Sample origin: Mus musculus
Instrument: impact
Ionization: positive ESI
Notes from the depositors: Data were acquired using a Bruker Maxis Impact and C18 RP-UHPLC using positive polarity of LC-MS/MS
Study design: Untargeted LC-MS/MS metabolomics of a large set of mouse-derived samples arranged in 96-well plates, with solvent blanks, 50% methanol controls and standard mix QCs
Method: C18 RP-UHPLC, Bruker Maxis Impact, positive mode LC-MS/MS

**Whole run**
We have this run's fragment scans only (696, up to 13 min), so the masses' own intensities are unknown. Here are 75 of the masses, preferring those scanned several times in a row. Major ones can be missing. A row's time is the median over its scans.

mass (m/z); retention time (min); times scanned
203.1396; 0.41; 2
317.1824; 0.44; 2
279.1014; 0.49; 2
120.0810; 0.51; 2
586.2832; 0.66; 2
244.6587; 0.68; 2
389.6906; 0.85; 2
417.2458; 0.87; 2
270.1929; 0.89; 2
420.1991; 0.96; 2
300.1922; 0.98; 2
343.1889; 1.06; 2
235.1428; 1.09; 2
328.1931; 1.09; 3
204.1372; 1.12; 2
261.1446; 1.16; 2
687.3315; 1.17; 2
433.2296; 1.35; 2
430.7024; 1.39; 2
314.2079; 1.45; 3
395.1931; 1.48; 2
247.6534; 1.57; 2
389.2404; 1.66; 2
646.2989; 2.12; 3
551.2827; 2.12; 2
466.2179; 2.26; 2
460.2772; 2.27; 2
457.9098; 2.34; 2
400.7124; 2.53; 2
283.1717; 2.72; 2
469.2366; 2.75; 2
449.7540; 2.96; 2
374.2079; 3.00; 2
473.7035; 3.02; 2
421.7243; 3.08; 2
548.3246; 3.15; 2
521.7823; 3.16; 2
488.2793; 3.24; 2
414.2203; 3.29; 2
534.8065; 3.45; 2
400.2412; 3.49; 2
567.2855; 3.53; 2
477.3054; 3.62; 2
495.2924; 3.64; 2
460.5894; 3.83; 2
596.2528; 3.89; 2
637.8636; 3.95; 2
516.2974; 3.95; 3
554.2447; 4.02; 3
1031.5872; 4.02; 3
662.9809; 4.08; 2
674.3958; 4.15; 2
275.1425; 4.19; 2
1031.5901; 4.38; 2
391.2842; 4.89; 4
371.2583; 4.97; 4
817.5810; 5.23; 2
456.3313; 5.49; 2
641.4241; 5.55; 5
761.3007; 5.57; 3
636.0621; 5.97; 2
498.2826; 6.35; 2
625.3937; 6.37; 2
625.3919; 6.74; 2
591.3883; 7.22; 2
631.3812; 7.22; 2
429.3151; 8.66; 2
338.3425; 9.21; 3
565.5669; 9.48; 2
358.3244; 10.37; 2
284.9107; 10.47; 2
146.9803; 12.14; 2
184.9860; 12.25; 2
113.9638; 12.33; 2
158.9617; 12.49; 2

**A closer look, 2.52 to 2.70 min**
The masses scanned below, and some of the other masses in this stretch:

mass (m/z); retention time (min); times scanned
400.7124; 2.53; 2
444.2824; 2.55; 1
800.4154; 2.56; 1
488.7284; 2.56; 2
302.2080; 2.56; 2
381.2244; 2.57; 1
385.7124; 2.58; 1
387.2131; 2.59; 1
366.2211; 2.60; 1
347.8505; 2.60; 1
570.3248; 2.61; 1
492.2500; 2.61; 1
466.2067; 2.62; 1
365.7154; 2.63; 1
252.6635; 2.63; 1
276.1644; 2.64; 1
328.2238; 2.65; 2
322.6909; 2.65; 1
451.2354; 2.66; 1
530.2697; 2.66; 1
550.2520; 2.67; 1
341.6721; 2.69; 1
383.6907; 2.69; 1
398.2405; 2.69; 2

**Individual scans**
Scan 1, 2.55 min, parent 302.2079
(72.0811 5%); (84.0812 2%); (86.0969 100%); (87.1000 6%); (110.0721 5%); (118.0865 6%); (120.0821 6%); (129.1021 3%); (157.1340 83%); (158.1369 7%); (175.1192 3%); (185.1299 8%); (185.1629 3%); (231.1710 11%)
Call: Tentatively Ala-Ile-Val, CCC(C)C(NC(=O)C(C)N)C(=O)NC(C(=O)O)C(C)C or a related isomer (C14H27N3O4, [M+H]+). (p = 0.57).
Assigned peaks:
231.1710: C11H23N2O3+
157.1340: C8H17N2O+
118.0865: C5H12NO2+
110.0721: C5H8N3+
86.0969: C5H12N+
72.0811: C4H10N+

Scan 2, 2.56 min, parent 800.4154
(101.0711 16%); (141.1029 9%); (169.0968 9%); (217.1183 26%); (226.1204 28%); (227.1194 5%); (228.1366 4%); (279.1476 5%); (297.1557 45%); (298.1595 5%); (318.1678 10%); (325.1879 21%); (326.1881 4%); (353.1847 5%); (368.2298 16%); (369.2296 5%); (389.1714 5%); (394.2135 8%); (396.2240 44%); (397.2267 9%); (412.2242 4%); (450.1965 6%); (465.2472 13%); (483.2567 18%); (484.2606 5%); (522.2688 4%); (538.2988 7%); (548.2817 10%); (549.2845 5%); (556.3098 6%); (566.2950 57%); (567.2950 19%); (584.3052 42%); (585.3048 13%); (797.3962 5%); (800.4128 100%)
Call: Ion formula probably C34H58N9O13+. (p = 0.69).
Assigned peaks:
800.4128: C34H58N9O13+ precursor
169.0968: C8H13N2O2+
141.1029: C7H13N2O+
101.0711: C4H9N2O+

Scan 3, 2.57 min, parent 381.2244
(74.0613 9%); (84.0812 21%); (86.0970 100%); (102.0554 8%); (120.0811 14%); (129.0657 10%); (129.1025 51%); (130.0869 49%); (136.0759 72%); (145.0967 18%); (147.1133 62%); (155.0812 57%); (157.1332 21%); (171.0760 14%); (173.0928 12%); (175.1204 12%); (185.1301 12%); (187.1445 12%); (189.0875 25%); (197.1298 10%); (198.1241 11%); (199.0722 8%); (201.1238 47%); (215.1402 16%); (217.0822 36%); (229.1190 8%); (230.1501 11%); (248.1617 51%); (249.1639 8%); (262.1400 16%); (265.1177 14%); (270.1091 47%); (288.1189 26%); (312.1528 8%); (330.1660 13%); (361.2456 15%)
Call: Small ions: 171.0760 C7H11N2O3+, 145.0967 C6H13N2O2+, 130.0869 C6H12NO2+, 129.0657 C5H9N2O2+, 102.0554 C4H8NO2+, 86.0970 C5H12N+, 84.0812 C5H10N+. Often a marker: 86.0970 (leucine or isoleucine immonium), 84.0812 (lysine or pipecolate immonium); isomers are possible.

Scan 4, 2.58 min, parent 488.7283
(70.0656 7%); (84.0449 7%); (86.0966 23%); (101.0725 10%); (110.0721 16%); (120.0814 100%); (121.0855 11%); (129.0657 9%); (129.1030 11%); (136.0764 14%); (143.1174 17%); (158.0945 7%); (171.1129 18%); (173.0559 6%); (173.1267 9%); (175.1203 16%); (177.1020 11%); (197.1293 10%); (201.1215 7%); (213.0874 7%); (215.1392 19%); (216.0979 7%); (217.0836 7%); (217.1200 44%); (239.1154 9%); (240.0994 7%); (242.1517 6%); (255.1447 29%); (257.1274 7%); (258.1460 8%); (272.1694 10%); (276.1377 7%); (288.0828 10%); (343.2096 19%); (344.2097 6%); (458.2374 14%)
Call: Small ions: 129.0657 C5H9N2O2+, 86.0966 C5H12N+, 84.0449 C4H6NO+, 70.0656 C4H8N+. Often a marker: 86.0966 (leucine or isoleucine immonium); isomers are possible.

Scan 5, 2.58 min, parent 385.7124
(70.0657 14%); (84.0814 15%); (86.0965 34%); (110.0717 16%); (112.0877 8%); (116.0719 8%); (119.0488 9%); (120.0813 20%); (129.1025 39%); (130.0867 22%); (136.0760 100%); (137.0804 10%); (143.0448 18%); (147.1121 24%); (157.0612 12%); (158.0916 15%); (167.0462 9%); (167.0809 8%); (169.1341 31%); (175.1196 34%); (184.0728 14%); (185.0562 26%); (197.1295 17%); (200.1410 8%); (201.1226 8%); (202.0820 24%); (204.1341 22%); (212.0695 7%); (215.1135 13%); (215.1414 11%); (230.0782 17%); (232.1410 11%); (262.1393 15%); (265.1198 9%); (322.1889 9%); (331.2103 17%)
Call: Small ions: 169.1341 C9H17N2O+, 158.0916 C6H12N3O2+, 143.0448 C5H7N2O3+, 130.0867 C6H12NO2+, 86.0965 C5H12N+, 84.0814 C5H10N+, 70.0657 C4H8N+.

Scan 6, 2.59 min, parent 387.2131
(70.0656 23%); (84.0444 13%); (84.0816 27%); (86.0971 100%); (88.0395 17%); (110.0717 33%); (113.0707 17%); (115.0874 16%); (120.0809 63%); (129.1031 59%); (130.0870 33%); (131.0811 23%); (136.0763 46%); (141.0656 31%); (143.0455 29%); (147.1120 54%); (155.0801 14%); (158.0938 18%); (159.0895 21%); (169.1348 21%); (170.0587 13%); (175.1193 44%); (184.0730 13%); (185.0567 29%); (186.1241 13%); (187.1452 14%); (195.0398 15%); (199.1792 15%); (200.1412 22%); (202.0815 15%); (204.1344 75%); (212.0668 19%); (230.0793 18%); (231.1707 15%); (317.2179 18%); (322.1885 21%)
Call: Tentative formulas, best first: C18H31N2O7+, score 0.18. Small ions: 141.0656 C6H9N2O2+, 131.0811 C5H11N2O2+, 130.0870 C6H12NO2+, 115.0874 C5H11N2O+, 113.0707 C5H9N2O+, 88.0395 C3H6NO2+, 86.0971 C5H12N+, 84.0816 C5H10N+, 84.0444 C4H6NO+, 70.0656 C4H8N+. Often a marker: 84.0816 (lysine or pipecolate immonium), 70.0656 (proline immonium); isomers are possible.

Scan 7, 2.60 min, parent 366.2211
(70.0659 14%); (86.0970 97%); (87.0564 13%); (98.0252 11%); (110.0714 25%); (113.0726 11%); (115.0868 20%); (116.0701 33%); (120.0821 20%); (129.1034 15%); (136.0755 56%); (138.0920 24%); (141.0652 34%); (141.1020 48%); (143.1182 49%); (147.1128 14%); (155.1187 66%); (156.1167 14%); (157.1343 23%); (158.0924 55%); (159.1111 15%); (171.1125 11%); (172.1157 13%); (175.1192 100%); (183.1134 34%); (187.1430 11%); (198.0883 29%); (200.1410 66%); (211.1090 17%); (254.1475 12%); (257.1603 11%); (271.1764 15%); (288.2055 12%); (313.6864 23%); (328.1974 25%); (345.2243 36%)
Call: Small ions: 157.1343 C8H17N2O+, 155.1187 C8H15N2O+, 143.1182 C7H15N2O+, 141.0652 C6H9N2O2+, 138.0920 C8H12NO+, 116.0701 C5H10NO2+, 115.0868 C5H11N2O+, 86.0970 C5H12N+, 70.0659 C4H8N+. Often a marker: 86.0970 (leucine or isoleucine immonium); isomers are possible.

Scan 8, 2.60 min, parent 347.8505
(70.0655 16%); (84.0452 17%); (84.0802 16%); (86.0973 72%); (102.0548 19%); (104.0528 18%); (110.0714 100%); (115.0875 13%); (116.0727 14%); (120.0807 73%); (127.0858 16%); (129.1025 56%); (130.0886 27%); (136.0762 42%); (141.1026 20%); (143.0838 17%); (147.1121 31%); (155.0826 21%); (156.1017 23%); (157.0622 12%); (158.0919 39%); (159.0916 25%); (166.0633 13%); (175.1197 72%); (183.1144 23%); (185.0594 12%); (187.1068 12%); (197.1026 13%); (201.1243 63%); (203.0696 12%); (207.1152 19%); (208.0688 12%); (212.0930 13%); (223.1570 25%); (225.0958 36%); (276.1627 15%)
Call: Small ions: 141.1026 C7H13N2O+, 115.0875 C5H11N2O+, 102.0548 C4H8NO2+, 86.0973 C5H12N+, 84.0802 C5H10N+, 84.0452 C4H6NO+, 70.0655 C4H8N+. Often a marker: 86.0973 (leucine or isoleucine immonium), 84.0802 (lysine or pipecolate immonium), 84.0452 (glutamate or glutamine fragment); isomers are possible.

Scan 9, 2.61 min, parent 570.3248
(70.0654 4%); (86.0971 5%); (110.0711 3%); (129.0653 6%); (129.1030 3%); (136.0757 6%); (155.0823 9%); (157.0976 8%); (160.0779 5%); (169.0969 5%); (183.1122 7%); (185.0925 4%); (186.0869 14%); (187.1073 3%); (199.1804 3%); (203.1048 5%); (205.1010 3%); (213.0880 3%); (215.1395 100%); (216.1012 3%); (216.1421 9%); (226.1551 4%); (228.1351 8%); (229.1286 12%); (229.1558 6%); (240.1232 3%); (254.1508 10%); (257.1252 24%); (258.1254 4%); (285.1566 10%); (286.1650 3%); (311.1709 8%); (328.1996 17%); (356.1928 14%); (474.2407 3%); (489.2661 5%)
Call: Likely formula C25H43N7O8 ([M+H]+, ion C25H44N7O8+). (p = 0.71).
Assigned peaks:
489.2661: C20H37N6O8+
356.1928: C15H26N5O5+
285.1566: C12H21N4O4+
257.1252: C10H17N4O4+
254.1508: C12H20N3O3+
229.1558: C11H21N2O3+
229.1286: C9H17N4O3+
228.1351: C10H18N3O3+
215.1395: C10H19N2O3+
203.1048: C9H11N6+
186.0869: C7H12N3O3+
185.0925: C8H13N2O3+
183.1122: C9H15N2O2+
169.0969: C8H13N2O2+
157.0976: C7H13N2O2+
155.0823: C7H11N2O2+
129.0653: C5H9N2O2+
86.0971: C5H12N+
70.0654: C4H8N+

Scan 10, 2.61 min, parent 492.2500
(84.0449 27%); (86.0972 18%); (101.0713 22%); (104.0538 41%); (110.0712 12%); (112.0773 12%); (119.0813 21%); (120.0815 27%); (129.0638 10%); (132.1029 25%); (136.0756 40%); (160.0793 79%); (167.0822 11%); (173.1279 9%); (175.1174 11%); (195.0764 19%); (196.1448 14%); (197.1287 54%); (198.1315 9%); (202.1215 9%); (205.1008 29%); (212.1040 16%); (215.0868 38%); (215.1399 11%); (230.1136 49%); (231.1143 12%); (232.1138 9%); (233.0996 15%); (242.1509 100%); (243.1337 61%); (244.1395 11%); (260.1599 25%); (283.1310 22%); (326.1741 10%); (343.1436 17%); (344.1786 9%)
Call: Likely formula C20H37N5O7S ([M+H]+, ion C20H38N5O7S+). (p = 0.73).
Ranked candidates for C20H37N5O7S [M+H]+:
0.08 CSCCC(N)C(=O)NC(C(=O)NC(CCC(N)=O)C(=O)NC(CC(C)C)C(=O)O)C(C)O (in silico)
0.04 CCC(C)C(NC(=O)C(CCC(N)=O)NC(=O)C(NC(=O)C(N)CCSC)C(C)O)C(=O)O (in silico)
0.88 other
Assigned peaks:
344.1786: C19H26N3OS+
343.1436: C14H23N4O4S+
326.1741: C12H28N3O5S+
260.1599: C11H22N3O4+
243.1337: C11H19N2O4+
242.1509: C11H20N3O3+
233.0996: C14H17OS+
230.1136: C9H16N3O4+
215.1399: C10H19N2O3+
197.1287: C10H17N2O2+
196.1448: C10H18N3O+
195.0764: C9H11N2O3+
173.1279: C8H17N2O2+
167.0822: C8H11N2O2+
160.0793: C7H14NOS+
132.1029: C6H14NO2+
119.0813: C4H11N2O2+
110.0712: C5H8N3+
104.0538: C4H10NS+
101.0713: C4H9N2O+
86.0972: C5H12N+
84.0449: C4H6NO+

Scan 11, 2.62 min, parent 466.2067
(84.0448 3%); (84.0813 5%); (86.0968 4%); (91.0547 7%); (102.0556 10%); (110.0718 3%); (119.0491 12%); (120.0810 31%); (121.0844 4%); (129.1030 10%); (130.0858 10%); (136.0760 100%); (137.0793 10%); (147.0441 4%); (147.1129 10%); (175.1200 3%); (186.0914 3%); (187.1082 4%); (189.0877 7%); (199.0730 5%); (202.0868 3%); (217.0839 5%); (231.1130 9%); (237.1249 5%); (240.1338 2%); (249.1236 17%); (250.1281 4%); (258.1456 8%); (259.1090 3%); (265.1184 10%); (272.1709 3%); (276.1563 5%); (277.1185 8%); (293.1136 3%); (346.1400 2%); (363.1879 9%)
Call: Small ions: 102.0556 C4H8NO2+, 91.0547 C7H7+.

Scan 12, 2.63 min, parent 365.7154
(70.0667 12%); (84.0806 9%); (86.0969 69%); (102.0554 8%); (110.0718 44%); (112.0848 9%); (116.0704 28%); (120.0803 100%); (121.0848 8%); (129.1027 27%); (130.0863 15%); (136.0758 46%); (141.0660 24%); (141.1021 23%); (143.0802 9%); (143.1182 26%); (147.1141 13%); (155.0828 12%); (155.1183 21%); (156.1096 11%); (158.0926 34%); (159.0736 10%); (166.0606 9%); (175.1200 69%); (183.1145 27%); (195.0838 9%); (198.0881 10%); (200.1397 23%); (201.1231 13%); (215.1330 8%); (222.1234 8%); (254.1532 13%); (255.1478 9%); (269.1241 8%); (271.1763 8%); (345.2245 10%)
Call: Small ions: 155.1183 C8H15N2O+, 143.1182 C7H15N2O+, 116.0704 C5H10NO2+, 102.0554 C4H8NO2+, 86.0969 C5H12N+, 84.0806 C5H10N+. Often a marker: 86.0969 (leucine or isoleucine immonium); isomers are possible.

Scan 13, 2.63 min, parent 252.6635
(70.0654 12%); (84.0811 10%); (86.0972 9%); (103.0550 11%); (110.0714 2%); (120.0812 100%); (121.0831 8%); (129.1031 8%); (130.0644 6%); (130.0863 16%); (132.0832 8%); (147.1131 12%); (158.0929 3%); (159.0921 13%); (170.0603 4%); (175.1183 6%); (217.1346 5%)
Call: No annotation.

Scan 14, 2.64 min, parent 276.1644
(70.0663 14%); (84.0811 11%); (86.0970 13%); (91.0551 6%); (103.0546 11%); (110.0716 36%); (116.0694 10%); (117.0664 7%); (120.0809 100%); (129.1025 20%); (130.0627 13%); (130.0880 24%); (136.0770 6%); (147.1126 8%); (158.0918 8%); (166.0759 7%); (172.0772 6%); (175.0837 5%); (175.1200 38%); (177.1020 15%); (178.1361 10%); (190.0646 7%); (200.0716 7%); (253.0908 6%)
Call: Small ions: 158.0918 C6H12N3O2+, 86.0970 C5H12N+, 84.0811 C5H10N+.

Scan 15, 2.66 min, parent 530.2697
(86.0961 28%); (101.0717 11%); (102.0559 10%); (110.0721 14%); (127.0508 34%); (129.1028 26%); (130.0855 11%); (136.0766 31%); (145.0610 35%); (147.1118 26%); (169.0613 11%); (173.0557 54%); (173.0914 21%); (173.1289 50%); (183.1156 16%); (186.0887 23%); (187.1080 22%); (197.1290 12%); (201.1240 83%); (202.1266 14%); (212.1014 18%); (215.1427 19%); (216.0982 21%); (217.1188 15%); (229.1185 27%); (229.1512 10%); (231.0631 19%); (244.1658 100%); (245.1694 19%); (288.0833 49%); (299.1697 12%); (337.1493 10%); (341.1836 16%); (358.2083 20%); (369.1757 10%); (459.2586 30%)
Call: Small ions: 173.0914 C7H13N2O3+, 102.0559 C4H8NO2+, 101.0717 C4H9N2O+, 86.0961 C5H12N+. Often a marker: 86.0961 (leucine or isoleucine immonium); isomers are possible.

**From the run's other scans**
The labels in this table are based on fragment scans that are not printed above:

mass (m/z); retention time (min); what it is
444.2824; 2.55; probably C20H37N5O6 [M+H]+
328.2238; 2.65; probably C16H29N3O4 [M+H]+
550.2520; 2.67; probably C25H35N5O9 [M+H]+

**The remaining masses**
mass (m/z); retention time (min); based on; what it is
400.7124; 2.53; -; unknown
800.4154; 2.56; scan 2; tentatively C34H58N9O13+
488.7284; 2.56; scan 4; unknown
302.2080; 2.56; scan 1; tentatively Ala-Ile-Val or an isomer, C14H27N3O4 [M+H]+
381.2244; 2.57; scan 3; unknown
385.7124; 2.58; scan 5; unknown
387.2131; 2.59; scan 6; unknown
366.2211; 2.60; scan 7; unknown
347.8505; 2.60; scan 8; unknown
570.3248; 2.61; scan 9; probably C25H43N7O8 [M+H]+
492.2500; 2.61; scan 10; probably C20H37N5O7S [M+H]+
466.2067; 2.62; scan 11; unknown
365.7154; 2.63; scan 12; unknown
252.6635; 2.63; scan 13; unknown
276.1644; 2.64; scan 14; unknown
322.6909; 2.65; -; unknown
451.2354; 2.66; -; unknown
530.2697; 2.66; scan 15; unknown
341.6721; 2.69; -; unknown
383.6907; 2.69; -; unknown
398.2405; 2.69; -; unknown